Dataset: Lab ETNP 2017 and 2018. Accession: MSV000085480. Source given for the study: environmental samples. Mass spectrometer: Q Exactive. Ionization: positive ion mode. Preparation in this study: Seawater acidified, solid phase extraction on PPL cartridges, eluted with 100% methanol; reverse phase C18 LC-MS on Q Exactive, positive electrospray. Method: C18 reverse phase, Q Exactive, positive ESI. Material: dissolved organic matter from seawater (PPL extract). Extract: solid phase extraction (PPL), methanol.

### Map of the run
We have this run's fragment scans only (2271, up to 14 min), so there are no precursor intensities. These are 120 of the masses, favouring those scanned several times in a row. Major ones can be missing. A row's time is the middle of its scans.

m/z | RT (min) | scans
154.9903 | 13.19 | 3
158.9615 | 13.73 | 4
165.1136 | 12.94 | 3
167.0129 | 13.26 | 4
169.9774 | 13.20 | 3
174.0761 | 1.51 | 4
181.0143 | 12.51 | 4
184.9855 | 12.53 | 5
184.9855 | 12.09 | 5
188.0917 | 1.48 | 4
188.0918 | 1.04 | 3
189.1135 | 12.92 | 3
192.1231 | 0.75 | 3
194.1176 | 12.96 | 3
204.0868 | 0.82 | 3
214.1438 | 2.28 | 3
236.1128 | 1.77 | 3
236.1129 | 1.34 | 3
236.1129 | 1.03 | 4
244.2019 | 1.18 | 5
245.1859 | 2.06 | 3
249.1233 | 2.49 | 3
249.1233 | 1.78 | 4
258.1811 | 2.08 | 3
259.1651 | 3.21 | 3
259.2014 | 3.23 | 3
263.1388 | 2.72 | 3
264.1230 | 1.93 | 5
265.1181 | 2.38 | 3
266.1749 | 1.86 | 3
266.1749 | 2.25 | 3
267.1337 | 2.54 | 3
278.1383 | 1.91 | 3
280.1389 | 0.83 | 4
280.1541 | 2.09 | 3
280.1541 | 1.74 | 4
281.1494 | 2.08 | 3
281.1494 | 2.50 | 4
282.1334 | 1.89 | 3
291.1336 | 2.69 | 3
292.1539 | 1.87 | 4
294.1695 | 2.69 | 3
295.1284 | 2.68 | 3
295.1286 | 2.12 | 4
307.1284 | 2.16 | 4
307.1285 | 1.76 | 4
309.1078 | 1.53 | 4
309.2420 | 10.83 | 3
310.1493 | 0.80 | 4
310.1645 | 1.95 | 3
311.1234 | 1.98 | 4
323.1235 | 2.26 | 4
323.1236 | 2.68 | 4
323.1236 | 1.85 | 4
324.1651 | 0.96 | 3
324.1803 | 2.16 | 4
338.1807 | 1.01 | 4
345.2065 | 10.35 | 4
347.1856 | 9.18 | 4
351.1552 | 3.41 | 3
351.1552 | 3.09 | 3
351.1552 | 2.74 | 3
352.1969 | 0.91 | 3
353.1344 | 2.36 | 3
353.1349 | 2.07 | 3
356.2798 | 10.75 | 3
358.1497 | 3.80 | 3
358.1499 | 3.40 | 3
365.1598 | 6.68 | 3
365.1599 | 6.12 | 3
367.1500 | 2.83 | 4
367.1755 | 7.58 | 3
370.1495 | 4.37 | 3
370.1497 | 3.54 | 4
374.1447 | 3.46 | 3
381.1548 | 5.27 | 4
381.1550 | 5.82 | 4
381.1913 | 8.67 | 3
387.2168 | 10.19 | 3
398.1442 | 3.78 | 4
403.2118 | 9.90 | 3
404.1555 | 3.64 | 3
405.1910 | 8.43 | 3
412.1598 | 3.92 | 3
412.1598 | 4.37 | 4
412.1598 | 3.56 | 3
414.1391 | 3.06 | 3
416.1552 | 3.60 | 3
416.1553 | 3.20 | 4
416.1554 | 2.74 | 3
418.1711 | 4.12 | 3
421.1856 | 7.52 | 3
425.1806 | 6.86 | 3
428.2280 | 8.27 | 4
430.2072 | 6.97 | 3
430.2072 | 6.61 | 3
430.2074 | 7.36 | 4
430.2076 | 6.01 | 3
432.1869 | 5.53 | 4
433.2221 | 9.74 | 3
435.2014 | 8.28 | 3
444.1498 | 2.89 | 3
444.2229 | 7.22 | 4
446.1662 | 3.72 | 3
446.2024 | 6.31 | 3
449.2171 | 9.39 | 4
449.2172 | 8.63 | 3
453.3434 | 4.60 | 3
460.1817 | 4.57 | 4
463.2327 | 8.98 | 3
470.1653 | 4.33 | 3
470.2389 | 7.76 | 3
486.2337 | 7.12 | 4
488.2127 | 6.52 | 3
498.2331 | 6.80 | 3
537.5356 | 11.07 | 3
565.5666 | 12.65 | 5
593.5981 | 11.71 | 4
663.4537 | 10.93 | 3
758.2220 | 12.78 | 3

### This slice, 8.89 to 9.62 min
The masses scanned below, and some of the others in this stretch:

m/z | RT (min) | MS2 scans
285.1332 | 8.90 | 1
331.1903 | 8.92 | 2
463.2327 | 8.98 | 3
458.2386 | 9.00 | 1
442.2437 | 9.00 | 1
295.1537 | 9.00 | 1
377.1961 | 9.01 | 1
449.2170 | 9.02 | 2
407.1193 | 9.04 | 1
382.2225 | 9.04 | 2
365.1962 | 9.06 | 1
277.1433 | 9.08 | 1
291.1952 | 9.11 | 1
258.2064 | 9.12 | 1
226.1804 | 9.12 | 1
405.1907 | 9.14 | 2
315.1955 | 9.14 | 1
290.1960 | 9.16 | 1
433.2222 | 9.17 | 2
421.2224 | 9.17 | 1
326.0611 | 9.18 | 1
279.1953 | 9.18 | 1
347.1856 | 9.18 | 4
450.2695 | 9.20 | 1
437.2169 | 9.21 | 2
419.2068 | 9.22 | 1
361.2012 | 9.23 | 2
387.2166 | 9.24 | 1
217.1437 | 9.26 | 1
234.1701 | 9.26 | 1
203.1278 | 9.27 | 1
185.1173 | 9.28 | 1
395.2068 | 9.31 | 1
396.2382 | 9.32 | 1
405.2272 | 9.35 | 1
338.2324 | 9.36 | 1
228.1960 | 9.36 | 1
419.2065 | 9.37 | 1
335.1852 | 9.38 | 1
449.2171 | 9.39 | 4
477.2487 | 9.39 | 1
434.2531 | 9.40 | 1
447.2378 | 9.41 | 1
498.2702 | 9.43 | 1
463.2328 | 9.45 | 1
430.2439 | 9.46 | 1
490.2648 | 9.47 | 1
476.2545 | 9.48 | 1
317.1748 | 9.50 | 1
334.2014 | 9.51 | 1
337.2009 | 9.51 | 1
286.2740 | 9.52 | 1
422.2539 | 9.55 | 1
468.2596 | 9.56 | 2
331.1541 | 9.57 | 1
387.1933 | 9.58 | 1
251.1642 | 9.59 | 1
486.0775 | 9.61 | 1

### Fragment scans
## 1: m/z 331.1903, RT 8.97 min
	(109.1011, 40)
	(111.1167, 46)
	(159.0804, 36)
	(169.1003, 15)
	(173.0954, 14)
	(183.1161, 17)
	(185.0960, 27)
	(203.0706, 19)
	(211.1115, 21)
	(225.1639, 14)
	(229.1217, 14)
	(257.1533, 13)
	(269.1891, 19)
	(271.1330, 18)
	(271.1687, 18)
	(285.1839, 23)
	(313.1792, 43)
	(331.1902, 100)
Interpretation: Ion formula C20H27O4+; adduct and structure open. (p = 1.00).
Fragment ions: m/z 109.1011 C8H13+ | m/z 111.1167 C8H15+ | m/z 159.0804 C11H11O+ | m/z 169.1003 C13H13+ | m/z 173.0954 C12H13O+ | m/z 183.1161 C14H15+ | m/z 185.0960 C13H13O+ | m/z 203.0706 C12H11O3+ | m/z 211.1115 C15H15O+ | m/z 225.1639 C17H21+ | m/z 229.1217 C15H17O2+ | m/z 257.1533 C17H21O2+ | m/z 269.1891 C19H25O+ | m/z 271.1330 C17H19O3+ | m/z 271.1687 C18H23O2+ | m/z 285.1839 C19H25O2+ | m/z 313.1792 C20H25O3+ | m/z 331.1902 precursor

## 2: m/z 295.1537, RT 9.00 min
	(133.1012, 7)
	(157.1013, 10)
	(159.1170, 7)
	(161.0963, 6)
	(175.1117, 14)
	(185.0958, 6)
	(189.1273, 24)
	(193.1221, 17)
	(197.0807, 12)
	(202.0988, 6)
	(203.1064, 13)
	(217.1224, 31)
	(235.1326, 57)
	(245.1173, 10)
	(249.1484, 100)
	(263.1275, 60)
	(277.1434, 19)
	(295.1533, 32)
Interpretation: C16H23O5+; most likely C16H22O5 as [M+H]+. No structure assigned. (p = 0.88).
Fragment ions: m/z 133.1012 C10H13+ | m/z 157.1013 C12H13+ | m/z 159.1170 C12H15+ | m/z 161.0963 C11H13O+ | m/z 175.1117 C12H15O+ | m/z 185.0958 C13H13O+ | m/z 189.1273 C13H17O+ | m/z 193.1221 C12H17O2+ | m/z 197.0807 C10H13O4+ | m/z 203.1064 C13H15O2+ | m/z 217.1224 C14H17O2+ | m/z 235.1326 C14H19O3+ | m/z 245.1173 C15H17O3+ | m/z 249.1484 C15H21O3+ | m/z 263.1275 C15H19O4+ | m/z 277.1434 C16H21O4+ | m/z 295.1533 precursor

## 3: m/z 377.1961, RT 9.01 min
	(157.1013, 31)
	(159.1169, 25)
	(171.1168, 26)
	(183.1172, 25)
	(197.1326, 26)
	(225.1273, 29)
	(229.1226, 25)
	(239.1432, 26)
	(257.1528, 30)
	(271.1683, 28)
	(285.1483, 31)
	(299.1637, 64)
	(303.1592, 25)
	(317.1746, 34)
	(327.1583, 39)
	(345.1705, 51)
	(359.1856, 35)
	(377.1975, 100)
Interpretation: Ion formula C21H29O6+; adduct and structure open. (p = 1.00). Class: Prenol lipids.
Fragment ions: m/z 157.1013 C12H13+ | m/z 159.1169 C12H15+ | m/z 171.1168 C13H15+ | m/z 183.1172 C14H15+ | m/z 197.1326 C15H17+ | m/z 225.1273 C16H17O+ | m/z 229.1226 C15H17O2+ | m/z 239.1432 C17H19O+ | m/z 257.1528 C17H21O2+ | m/z 271.1683 C18H23O2+ | m/z 285.1483 C18H21O3+ | m/z 299.1637 C19H23O3+ | m/z 303.1592 C18H23O4+ | m/z 317.1746 C19H25O4+ | m/z 327.1583 C20H23O4+ | m/z 345.1705 C20H25O5+ | m/z 359.1856 C21H27O5+ | m/z 377.1975 precursor

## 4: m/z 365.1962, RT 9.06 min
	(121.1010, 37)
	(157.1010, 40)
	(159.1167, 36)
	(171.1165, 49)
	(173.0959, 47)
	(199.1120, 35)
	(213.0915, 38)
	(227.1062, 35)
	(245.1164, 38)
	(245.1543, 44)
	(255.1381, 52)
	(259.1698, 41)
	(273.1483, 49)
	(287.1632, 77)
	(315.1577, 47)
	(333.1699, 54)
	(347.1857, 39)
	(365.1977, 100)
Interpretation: Ion formula C20H29O6+; adduct and structure open. (p = 1.00).
Fragment ions: m/z 121.1010 C9H13+ | m/z 157.1010 C12H13+ | m/z 159.1167 C12H15+ | m/z 171.1165 C13H15+ | m/z 173.0959 C12H13O+ | m/z 199.1120 C14H15O+ | m/z 245.1164 C15H17O3+ | m/z 245.1543 C16H21O2+ | m/z 255.1381 C17H19O2+ | m/z 259.1698 C17H23O2+ | m/z 273.1483 C17H21O3+ | m/z 287.1632 C18H23O3+ | m/z 315.1577 C19H23O4+ | m/z 333.1699 C19H25O5+ | m/z 347.1857 C20H27O5+ | m/z 365.1977 precursor

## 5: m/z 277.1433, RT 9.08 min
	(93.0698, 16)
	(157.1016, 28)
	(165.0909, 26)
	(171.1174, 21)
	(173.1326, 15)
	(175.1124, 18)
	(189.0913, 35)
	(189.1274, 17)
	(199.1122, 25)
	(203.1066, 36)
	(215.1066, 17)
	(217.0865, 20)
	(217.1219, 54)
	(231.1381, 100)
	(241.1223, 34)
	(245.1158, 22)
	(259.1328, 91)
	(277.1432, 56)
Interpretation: Comes out with scan 2, and together they fit one molecule, C16H22O5, as [M+H]+ there and [M+H-H2O]+ here. That would make the ion C16H21O4+.
Fragment ions: m/z 93.0698 C7H9+ | m/z 157.1016 C12H13+ | m/z 171.1174 C13H15+ | m/z 173.1326 C13H17+ | m/z 175.1124 C12H15O+ | m/z 189.0913 C12H13O2+ | m/z 189.1274 C13H17O+ | m/z 203.1066 C13H15O2+ | m/z 217.1219 C14H17O2+ | m/z 231.1381 C15H19O2+ | m/z 241.1223 C16H17O2+ | m/z 259.1328 C16H19O3+ | m/z 277.1432 precursor

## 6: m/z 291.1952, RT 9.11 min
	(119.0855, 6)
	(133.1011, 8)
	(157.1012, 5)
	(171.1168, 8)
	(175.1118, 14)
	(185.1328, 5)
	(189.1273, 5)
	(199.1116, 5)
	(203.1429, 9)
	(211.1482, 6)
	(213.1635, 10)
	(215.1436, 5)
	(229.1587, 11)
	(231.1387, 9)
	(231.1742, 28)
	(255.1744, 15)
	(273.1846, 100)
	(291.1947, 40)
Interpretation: C18H27O3+; most likely C18H26O3 as [M+H]+. No structure assigned. (p = 0.97).
Fragment ions: m/z 119.0855 C9H11+ | m/z 133.1011 C10H13+ | m/z 157.1012 C12H13+ | m/z 171.1168 C13H15+ | m/z 175.1118 C12H15O+ | m/z 185.1328 C14H17+ | m/z 189.1273 C13H17O+ | m/z 203.1429 C14H19O+ | m/z 211.1482 C16H19+ | m/z 213.1635 C16H21+ | m/z 215.1436 C15H19O+ | m/z 229.1587 C16H21O+ | m/z 231.1387 C15H19O2+ | m/z 231.1742 C16H23O+ | m/z 255.1744 C18H23O+ | m/z 273.1846 C18H25O2+ | m/z 291.1947 precursor

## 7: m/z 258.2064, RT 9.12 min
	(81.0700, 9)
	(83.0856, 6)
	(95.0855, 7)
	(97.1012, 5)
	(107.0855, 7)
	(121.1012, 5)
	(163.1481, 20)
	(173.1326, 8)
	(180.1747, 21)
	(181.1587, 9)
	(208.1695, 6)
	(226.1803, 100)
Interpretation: C14H28NO3+; most likely C14H27NO3 as [M+H]+. No structure assigned. (p = 0.99). Class: Fatty Acyls.
Fragment ions: m/z 81.0700 C6H9+ | m/z 83.0856 C6H11+ | m/z 95.0855 C7H11+ | m/z 97.1012 C7H13+ | m/z 107.0855 C8H11+ | m/z 121.1012 C9H13+ | m/z 163.1481 C12H19+ | m/z 173.1326 C13H17+ | m/z 180.1747 C12H22N+ | m/z 181.1587 C12H21O+ | m/z 208.1695 C13H22NO+ | m/z 226.1803 C13H24NO2+
Ranked candidates for C14H27NO3 [M+H]+: COC(=O)CCCCCCCCCCCC(N)=O (in silico) 9% | 14-amino-14-oxotetradecanoic acid, NC(=O)CCCCCCCCCCCCC(=O)O (in silico) 3% | other 88%

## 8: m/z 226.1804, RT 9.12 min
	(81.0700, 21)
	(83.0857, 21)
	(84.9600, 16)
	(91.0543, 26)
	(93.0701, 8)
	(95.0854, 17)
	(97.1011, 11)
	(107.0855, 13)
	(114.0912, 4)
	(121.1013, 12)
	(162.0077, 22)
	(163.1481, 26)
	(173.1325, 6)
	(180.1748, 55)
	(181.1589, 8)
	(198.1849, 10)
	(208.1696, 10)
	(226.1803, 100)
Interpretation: Ion formula C13H24NO2+; adduct and structure open. (p = 1.00).
Fragment ions: m/z 81.0700 C6H9+ | m/z 83.0857 C6H11+ | m/z 91.0543 C7H7+ | m/z 93.0701 C7H9+ | m/z 95.0854 C7H11+ | m/z 97.1011 C7H13+ | m/z 107.0855 C8H11+ | m/z 114.0912 C6H12NO+ | m/z 121.1013 C9H13+ | m/z 163.1481 C12H19+ | m/z 173.1325 C13H17+ | m/z 180.1748 C12H22N+ | m/z 181.1589 C12H21O+ | m/z 198.1849 C12H24NO+ | m/z 208.1696 C13H22NO+ | m/z 226.1803 precursor

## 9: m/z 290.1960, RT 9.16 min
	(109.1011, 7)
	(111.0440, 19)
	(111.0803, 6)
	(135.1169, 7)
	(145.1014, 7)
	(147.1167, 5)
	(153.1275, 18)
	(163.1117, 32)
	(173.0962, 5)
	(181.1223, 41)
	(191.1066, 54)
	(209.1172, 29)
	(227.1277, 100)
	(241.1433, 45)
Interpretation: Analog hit: 4-Oxododecanedioic acid | O=C(O)CCCCCCCC(=O)CCC(=O)O | [M+NH4]+ | delta +28.0313 | +C2H4. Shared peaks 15, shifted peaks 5. Formula C14H24O5, [M+NH4]+. The formula is firmer than the structure.
Fragment ions: m/z 109.1011 C8H13+ | m/z 111.0440 C6H7O2+ | m/z 111.0803 C7H11O+ | m/z 135.1169 C10H15+ | m/z 145.1014 C11H13+ | m/z 147.1167 C11H15+ | m/z 153.1275 C10H17O+ | m/z 163.1117 C11H15O+ | m/z 173.0962 C12H13O+ | m/z 181.1223 C11H17O2+ | m/z 191.1066 C12H15O2+ | m/z 209.1172 C12H17O3+ | m/z 227.1277 C12H19O4+

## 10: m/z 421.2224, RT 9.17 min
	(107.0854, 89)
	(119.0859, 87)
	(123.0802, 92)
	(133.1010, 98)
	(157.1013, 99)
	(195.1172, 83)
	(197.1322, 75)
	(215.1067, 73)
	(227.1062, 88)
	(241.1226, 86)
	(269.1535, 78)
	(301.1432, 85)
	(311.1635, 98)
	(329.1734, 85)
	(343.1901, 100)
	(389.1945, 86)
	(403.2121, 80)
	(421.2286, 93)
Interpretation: Ion formula C23H33O7+; adduct and structure open. (p = 0.97).
Fragment ions: m/z 107.0854 C8H11+ | m/z 119.0859 C9H11+ | m/z 123.0802 C8H11O+ | m/z 133.1010 C10H13+ | m/z 157.1013 C12H13+ | m/z 195.1172 C15H15+ | m/z 197.1322 C15H17+ | m/z 215.1067 C14H15O2+ | m/z 227.1062 C15H15O2+ | m/z 241.1226 C16H17O2+ | m/z 269.1535 C18H21O2+ | m/z 301.1432 C18H21O4+ | m/z 311.1635 C20H23O3+ | m/z 329.1734 C20H25O4+ | m/z 343.1901 C21H27O4+ | m/z 389.1945 C22H29O6+ | m/z 403.2121 C23H31O6+

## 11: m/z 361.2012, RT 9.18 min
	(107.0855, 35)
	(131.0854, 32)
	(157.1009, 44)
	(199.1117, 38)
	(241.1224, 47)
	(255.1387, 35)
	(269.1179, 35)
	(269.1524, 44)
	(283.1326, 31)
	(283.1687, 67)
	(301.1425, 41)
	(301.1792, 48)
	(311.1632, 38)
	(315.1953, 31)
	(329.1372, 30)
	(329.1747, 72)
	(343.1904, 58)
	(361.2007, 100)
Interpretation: Ion formula C21H29O5+; adduct and structure open. (p = 0.99).
Fragment ions: m/z 107.0855 C8H11+ | m/z 131.0854 C10H11+ | m/z 157.1009 C12H13+ | m/z 199.1117 C14H15O+ | m/z 241.1224 C16H17O2+ | m/z 255.1387 C17H19O2+ | m/z 269.1524 C18H21O2+ | m/z 283.1326 C18H19O3+ | m/z 283.1687 C19H23O2+ | m/z 301.1425 C18H21O4+ | m/z 301.1792 C19H25O3+ | m/z 311.1632 C20H23O3+ | m/z 315.1953 C20H27O3+ | m/z 329.1747 C20H25O4+ | m/z 343.1904 C21H27O4+ | m/z 361.2007 precursor

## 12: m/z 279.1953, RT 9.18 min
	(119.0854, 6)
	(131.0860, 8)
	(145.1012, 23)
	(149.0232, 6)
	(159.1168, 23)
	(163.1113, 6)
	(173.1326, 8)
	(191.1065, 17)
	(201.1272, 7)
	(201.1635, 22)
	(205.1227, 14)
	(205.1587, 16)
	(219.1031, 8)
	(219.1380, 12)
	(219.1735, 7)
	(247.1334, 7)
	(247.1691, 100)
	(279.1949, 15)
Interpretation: Ion formula C17H27O3+; adduct and structure open. (p = 1.00).
Fragment ions: m/z 119.0854 C9H11+ | m/z 131.0860 C10H11+ | m/z 145.1012 C11H13+ | m/z 159.1168 C12H15+ | m/z 163.1113 C11H15O+ | m/z 173.1326 C13H17+ | m/z 191.1065 C12H15O2+ | m/z 201.1272 C14H17O+ | m/z 201.1635 C15H21+ | m/z 205.1227 C13H17O2+ | m/z 205.1587 C14H21O+ | m/z 219.1380 C14H19O2+ | m/z 219.1735 C15H23O+ | m/z 247.1691 C16H23O2+ | m/z 279.1949 precursor

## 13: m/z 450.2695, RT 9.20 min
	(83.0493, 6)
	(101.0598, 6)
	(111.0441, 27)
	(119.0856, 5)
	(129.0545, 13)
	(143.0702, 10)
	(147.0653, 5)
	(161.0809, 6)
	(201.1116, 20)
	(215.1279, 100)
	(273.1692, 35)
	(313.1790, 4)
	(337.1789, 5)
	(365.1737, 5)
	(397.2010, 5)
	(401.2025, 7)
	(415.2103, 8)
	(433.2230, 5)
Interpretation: C21H40NO9+; most likely C21H36O9 as [M+NH4]+. No structure assigned. (p = 0.94).
Fragment ions: m/z 83.0493 C5H7O+ | m/z 101.0598 C5H9O2+ | m/z 111.0441 C6H7O2+ | m/z 119.0856 C9H11+ | m/z 129.0545 C6H9O3+ | m/z 143.0702 C7H11O3+ | m/z 147.0653 C6H11O4+ | m/z 161.0809 C7H13O4+ | m/z 201.1116 C10H17O4+ | m/z 215.1279 C11H19O4+ | m/z 273.1692 C14H25O5+

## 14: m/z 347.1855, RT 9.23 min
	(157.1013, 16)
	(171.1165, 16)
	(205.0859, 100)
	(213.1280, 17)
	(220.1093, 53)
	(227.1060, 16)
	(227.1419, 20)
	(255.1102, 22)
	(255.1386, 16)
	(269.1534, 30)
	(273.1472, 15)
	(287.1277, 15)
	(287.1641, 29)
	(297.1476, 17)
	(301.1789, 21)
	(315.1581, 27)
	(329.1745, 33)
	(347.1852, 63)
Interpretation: Ion formula C20H27O5+; adduct and structure open. (p = 1.00).
Fragment ions: m/z 157.1013 C12H13+ | m/z 171.1165 C13H15+ | m/z 205.0859 C12H13O3+ | m/z 213.1280 C15H17O+ | m/z 220.1093 C13H16O3+• | m/z 227.1060 C15H15O2+ | m/z 255.1386 C17H19O2+ | m/z 269.1534 C18H21O2+ | m/z 273.1472 C17H21O3+ | m/z 287.1277 C17H19O4+ | m/z 287.1641 C18H23O3+ | m/z 297.1476 C19H21O3+ | m/z 301.1789 C19H25O3+ | m/z 315.1581 C19H23O4+ | m/z 329.1745 C20H25O4+ | m/z 347.1852 precursor

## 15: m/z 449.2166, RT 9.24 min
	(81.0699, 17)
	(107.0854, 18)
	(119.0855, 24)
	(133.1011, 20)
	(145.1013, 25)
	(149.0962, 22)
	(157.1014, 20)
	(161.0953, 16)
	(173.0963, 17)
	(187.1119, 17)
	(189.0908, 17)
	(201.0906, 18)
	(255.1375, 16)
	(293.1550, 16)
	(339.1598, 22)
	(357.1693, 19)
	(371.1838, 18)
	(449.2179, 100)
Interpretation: C24H33O8+; most likely C24H32O8 as [M+H]+. No structure assigned. (p = 0.71).
Fragment ions: m/z 81.0699 C6H9+ | m/z 107.0854 C8H11+ | m/z 119.0855 C9H11+ | m/z 133.1011 C10H13+ | m/z 145.1013 C11H13+ | m/z 149.0962 C10H13O+ | m/z 157.1014 C12H13+ | m/z 161.0953 C11H13O+ | m/z 173.0963 C12H13O+ | m/z 187.1119 C13H15O+ | m/z 189.0908 C12H13O2+ | m/z 201.0906 C13H13O2+ | m/z 255.1375 C17H19O2+ | m/z 339.1598 C21H23O4+ | m/z 357.1693 C21H25O5+ | m/z 371.1838 C22H27O5+ | m/z 449.2179 precursor
Ranked candidates for C24H32O8 [M+H]+: COC1=CC(C)C2CC3OC(=O)CC4(O)C(C)=C(OC)C(OC(C)=O)C(C2(C)C1=O)C34C (in silico) 7% | CC(=O)OC1CC(C)C2CC3OC(=O)CC4C(C)C(=O)C(OC(C)=O)C(C2(C)C1=O)C34C 4% | other 89%

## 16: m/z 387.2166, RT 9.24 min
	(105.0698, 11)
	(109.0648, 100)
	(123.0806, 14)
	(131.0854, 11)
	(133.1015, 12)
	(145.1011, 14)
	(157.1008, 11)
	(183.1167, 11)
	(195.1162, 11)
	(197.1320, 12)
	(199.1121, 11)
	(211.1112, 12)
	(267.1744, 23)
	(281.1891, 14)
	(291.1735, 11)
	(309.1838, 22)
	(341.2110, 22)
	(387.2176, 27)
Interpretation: Ion formula C23H31O5+; adduct and structure open. (p = 1.00).
Fragment ions: m/z 105.0698 C8H9+ | m/z 109.0648 C7H9O+ | m/z 123.0806 C8H11O+ | m/z 131.0854 C10H11+ | m/z 133.1015 C10H13+ | m/z 145.1011 C11H13+ | m/z 157.1008 C12H13+ | m/z 183.1167 C14H15+ | m/z 195.1162 C15H15+ | m/z 197.1320 C15H17+ | m/z 199.1121 C14H15O+ | m/z 211.1112 C15H15O+ | m/z 267.1744 C19H23O+ | m/z 281.1891 C20H25O+ | m/z 291.1735 C21H23O+ | m/z 309.1838 C21H25O2+ | m/z 341.2110 C22H29O3+ | m/z 387.2176 precursor

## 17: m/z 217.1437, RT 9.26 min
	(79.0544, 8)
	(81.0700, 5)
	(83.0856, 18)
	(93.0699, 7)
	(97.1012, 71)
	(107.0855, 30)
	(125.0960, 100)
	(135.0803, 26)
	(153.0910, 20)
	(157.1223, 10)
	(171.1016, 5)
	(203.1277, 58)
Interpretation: Likely Dimethyl azelate, COC(=O)CCCCCCCC(=O)OC (C11H20O4, [M+H]+). (p = 0.71). Class: Fatty Acyls.
Fragment ions: m/z 79.0544 C6H7+ | m/z 81.0700 C6H9+ | m/z 83.0856 C6H11+ | m/z 93.0699 C7H9+ | m/z 97.1012 C7H13+ | m/z 107.0855 C8H11+ | m/z 125.0960 C8H13O+ | m/z 135.0803 C9H11O+ | m/z 153.0910 C9H13O2+ | m/z 157.1223 C9H17O2+ (piece *CCCCCCCC(=O)OC) | m/z 171.1016 C9H15O3+ | m/z 203.1277 C10H19O4+
Ranked candidates for C11H20O4 [M+H]+: Dimethyl azelate, COC(=O)CCCCCCCC(=O)OC 71% | 10-Methoxy-10-oxodecanoic acid, COC(=O)CCCCCCCCC(=O)O 4% | other 25%

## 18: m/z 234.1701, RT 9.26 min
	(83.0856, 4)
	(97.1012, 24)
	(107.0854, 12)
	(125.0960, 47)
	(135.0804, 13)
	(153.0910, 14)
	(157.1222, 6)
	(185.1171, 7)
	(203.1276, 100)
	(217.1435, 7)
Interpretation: Comes out with scan 17, and the two masses fit one molecule, C11H20O4, as [M+H]+ there and [M+NH4]+ here. That would make the ion C11H24NO4+.
Fragment ions: m/z 83.0856 C6H11+ | m/z 97.1012 C7H13+ | m/z 107.0854 C8H11+ | m/z 125.0960 C8H13O+ | m/z 135.0804 C9H11O+ | m/z 153.0910 C9H13O2+ | m/z 157.1222 C9H17O2+ | m/z 185.1171 C10H17O3+ | m/z 203.1276 C10H19O4+ | m/z 217.1435 C11H21O4+

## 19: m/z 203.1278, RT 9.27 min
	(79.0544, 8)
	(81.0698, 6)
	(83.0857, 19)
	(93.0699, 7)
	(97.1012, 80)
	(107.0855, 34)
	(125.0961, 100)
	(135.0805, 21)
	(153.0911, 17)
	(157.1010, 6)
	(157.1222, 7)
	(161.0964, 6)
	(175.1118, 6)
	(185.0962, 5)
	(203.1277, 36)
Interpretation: Ion formula C10H19O4+; adduct and structure open. May be an in-source fragment. (p = 1.00).
Fragment ions: m/z 79.0544 C6H7+ | m/z 81.0698 C6H9+ | m/z 83.0857 C6H11+ | m/z 93.0699 C7H9+ | m/z 97.1012 C7H13+ | m/z 107.0855 C8H11+ | m/z 125.0961 C8H13O+ | m/z 135.0805 C9H11O+ | m/z 153.0911 C9H13O2+ | m/z 157.1222 C9H17O2+ | m/z 203.1277 precursor

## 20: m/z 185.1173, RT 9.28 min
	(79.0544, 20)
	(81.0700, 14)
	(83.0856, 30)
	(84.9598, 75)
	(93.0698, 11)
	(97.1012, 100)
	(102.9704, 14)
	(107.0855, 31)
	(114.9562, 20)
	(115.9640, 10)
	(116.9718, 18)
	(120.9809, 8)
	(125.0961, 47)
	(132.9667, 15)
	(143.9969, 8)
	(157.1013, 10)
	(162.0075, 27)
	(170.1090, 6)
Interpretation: Ion formula C10H17O3+; adduct and structure open. (p = 1.00).
Fragment ions: m/z 79.0544 C6H7+ | m/z 81.0700 C6H9+ | m/z 83.0856 C6H11+ | m/z 93.0698 C7H9+ | m/z 97.1012 C7H13+ | m/z 107.0855 C8H11+ | m/z 125.0961 C8H13O+

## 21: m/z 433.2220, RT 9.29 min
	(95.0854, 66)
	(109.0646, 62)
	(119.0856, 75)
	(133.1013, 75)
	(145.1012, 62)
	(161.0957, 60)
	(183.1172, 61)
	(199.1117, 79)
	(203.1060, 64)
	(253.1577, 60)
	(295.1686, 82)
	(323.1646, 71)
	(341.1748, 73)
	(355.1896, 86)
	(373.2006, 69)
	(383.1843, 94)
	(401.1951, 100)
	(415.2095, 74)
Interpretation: Ion formula C24H33O7+; adduct and structure open. (p = 1.00).
Fragment ions: m/z 95.0854 C7H11+ | m/z 109.0646 C7H9O+ | m/z 119.0856 C9H11+ | m/z 133.1013 C10H13+ | m/z 145.1012 C11H13+ | m/z 161.0957 C11H13O+ | m/z 183.1172 C14H15+ | m/z 199.1117 C14H15O+ | m/z 203.1060 C13H15O2+ | m/z 253.1577 C18H21O+ | m/z 295.1686 C20H23O2+ | m/z 323.1646 C21H23O3+ | m/z 341.1748 C21H25O4+ | m/z 355.1896 C22H27O4+ | m/z 373.2006 C22H29O5+ | m/z 383.1843 C23H27O5+ | m/z 401.1951 C23H29O6+ | m/z 415.2095 C24H31O6+

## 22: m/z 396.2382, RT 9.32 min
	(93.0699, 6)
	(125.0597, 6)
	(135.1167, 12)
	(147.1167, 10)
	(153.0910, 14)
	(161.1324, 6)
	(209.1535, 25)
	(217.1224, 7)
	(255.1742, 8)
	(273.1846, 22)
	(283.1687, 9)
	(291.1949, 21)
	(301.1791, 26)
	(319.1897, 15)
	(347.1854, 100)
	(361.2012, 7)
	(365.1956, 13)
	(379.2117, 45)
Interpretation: C21H34NO6+; most likely C21H30O6 as [M+NH4]+. No structure assigned. (p = 0.97).
Fragment ions: m/z 93.0699 C7H9+ | m/z 125.0597 C7H9O2+ | m/z 135.1167 C10H15+ | m/z 147.1167 C11H15+ | m/z 153.0910 C9H13O2+ | m/z 161.1324 C12H17+ | m/z 209.1535 C13H21O2+ | m/z 217.1224 C14H17O2+ | m/z 255.1742 C18H23O+ | m/z 273.1846 C18H25O2+ | m/z 283.1687 C19H23O2+ | m/z 291.1949 C18H27O3+ | m/z 301.1791 C19H25O3+ | m/z 319.1897 C19H27O4+ | m/z 347.1854 C20H27O5+ | m/z 361.2012 C21H29O5+ | m/z 365.1956 C20H29O6+ | m/z 379.2117 C21H31O6+

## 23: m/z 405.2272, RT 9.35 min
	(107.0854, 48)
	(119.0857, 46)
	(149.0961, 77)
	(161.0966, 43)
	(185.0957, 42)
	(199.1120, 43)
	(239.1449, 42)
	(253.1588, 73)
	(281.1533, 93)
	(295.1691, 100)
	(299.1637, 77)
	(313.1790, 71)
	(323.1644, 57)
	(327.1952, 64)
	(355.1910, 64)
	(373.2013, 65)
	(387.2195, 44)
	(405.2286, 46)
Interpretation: Ion formula C23H33O6+; adduct and structure open. (p = 1.00).
Fragment ions: m/z 107.0854 C8H11+ | m/z 119.0857 C9H11+ | m/z 149.0961 C10H13O+ | m/z 161.0966 C11H13O+ | m/z 185.0957 C13H13O+ | m/z 199.1120 C14H15O+ | m/z 253.1588 C18H21O+ | m/z 295.1691 C20H23O2+ | m/z 299.1637 C19H23O3+ | m/z 313.1790 C20H25O3+ | m/z 323.1644 C21H23O3+ | m/z 327.1952 C21H27O3+ | m/z 355.1910 C22H27O4+ | m/z 373.2013 C22H29O5+ | m/z 405.2286 precursor

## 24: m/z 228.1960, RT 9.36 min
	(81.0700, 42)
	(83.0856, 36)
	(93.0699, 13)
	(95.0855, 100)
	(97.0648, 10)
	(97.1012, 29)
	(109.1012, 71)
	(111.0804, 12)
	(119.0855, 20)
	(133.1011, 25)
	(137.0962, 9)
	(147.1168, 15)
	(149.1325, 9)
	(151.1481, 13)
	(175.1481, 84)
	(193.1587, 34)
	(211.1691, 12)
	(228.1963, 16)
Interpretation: Ion formula C13H26NO2+; adduct and structure open. (p = 1.00). Class: Fatty Acyls.
Fragment ions: m/z 81.0700 C6H9+ | m/z 83.0856 C6H11+ | m/z 93.0699 C7H9+ | m/z 95.0855 C7H11+ | m/z 97.0648 C6H9O+ | m/z 97.1012 C7H13+ | m/z 109.1012 C8H13+ | m/z 111.0804 C7H11O+ | m/z 119.0855 C9H11+ | m/z 133.1011 C10H13+ | m/z 147.1168 C11H15+ | m/z 149.1325 C11H17+ | m/z 151.1481 C11H19+ | m/z 175.1481 C13H19+ | m/z 193.1587 C13H21O+ | m/z 211.1691 C13H23O2+ | m/z 228.1963 precursor

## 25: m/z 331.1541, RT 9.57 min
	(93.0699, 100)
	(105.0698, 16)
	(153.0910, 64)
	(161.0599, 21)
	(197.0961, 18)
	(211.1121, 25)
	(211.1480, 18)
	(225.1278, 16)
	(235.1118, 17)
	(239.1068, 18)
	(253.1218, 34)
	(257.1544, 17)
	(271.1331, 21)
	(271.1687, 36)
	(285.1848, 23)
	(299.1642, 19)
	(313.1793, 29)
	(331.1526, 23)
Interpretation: Ion formula C19H23O5+; adduct and structure open. (p = 1.00).
Fragment ions: m/z 93.0699 C7H9+ | m/z 105.0698 C8H9+ | m/z 153.0910 C9H13O2+ | m/z 161.0599 C10H9O2+ | m/z 197.0961 C14H13O+ | m/z 211.1121 C15H15O+ | m/z 211.1480 C16H19+ | m/z 225.1278 C16H17O+ | m/z 235.1118 C17H15O+ | m/z 239.1068 C16H15O2+ | m/z 253.1218 C17H17O2+ | m/z 257.1544 C17H21O2+ | m/z 271.1331 C17H19O3+ | m/z 331.1526 precursor

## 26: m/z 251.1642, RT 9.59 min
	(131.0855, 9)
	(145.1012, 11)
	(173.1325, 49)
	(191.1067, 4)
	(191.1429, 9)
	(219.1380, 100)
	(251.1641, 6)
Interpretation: C15H23O3+; most likely C15H22O3 as [M+H]+. No structure assigned. (p = 0.96).
Fragment ions: m/z 131.0855 C10H11+ | m/z 145.1012 C11H13+ | m/z 173.1325 C13H17+ | m/z 191.1067 C12H15O2+ | m/z 191.1429 C13H19O+ | m/z 219.1380 C14H19O2+ | m/z 251.1641 precursor
Ranked candidates for C15H22O3 [M+H]+: C=C1C2CCC(C)(C)C1CCC(=O)C2C(=O)OC 6% | 3-(2-adamantyl)-2-(methoxymethyl)prop-2-enoic acid, COCC(=CC1C2CC3CC(C2)CC1C3)C(=O)O 4% | other 90%

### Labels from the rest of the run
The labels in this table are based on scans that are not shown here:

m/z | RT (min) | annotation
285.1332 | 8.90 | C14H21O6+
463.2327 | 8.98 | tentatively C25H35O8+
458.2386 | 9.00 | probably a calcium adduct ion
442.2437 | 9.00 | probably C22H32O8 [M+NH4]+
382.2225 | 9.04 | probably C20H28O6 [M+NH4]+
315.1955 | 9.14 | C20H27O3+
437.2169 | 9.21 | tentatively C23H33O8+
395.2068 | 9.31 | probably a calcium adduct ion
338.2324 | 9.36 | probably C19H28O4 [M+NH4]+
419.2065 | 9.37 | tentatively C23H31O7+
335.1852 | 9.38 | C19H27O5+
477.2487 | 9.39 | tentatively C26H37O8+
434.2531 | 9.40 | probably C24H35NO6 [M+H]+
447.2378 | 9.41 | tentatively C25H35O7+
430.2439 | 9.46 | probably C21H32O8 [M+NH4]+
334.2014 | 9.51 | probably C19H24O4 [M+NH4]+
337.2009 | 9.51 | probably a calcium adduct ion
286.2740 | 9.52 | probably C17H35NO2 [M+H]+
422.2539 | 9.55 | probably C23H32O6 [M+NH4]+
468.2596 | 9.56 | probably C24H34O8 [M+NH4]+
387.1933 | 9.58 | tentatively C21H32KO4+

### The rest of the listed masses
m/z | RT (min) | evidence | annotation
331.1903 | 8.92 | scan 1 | C20H27O4+
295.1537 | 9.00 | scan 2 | probably C16H22O5 [M+H]+
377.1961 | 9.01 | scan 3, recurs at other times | C21H29O6+ (perhaps background, or a peak's tail)
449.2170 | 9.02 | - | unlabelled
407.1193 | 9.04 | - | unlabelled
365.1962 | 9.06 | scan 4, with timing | probably [M+H]+ of the molecule that gives 382.2225 (C20H28O6)
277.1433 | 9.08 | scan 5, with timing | probably [M+H-H2O]+ of the molecule that gives 295.1537 (C16H22O5)
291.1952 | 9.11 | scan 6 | probably C18H26O3 [M+H]+
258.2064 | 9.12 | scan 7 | probably C14H27NO3 [M+H]+
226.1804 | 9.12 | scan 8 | C13H24NO2+
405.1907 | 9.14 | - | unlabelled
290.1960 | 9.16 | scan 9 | probably C14H24O5 [M+NH4]+
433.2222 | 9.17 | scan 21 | C24H33O7+
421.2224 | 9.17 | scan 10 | C23H33O7+
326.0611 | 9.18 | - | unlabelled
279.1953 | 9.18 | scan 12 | C17H27O3+
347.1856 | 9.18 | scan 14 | C20H27O5+
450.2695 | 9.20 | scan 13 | probably C21H36O9 [M+NH4]+
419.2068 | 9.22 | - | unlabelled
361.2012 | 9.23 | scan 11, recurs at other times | C21H29O5+ (perhaps background, or a peak's tail)
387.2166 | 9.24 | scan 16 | C23H31O5+
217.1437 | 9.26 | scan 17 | likely Dimethyl azelate, C11H20O4 [M+H]+
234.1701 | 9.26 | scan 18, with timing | probably [M+NH4]+ of the molecule that gives 217.1437 (likely Dimethyl azelate)
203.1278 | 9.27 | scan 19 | C10H19O4+
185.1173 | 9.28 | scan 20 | C10H17O3+
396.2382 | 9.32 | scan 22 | probably C21H30O6 [M+NH4]+
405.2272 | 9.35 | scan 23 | C23H33O6+
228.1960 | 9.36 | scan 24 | C13H26NO2+
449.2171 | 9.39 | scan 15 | probably C24H32O8 [M+H]+
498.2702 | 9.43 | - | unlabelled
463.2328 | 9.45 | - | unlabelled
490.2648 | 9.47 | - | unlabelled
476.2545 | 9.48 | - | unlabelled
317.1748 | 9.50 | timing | probably [M+H]+ of the molecule that gives 334.2014 (C19H24O4)
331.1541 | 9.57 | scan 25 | C19H23O5+
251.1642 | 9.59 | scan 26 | probably C15H22O3 [M+H]+
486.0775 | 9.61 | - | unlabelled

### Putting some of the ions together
- At 9.00 min, 2 masses probably come from one molecule, C16H22O5: 295.1537 [M+H]+ and 277.1433 [M+H-H2O]+.
- At 9.04 min, 2 masses probably come from one molecule, C20H28O6: 382.2225 [M+NH4]+ and 365.1962 [M+H]+.
- At 9.26 min, 2 masses probably come from one molecule, likely Dimethyl azelate (C11H20O4): 217.1437 [M+H]+ and 234.1701 [M+NH4]+.
- At 9.51 min, 2 masses probably come from one molecule, C19H24O4: 334.2014 [M+NH4]+ and 317.1748 [M+H]+.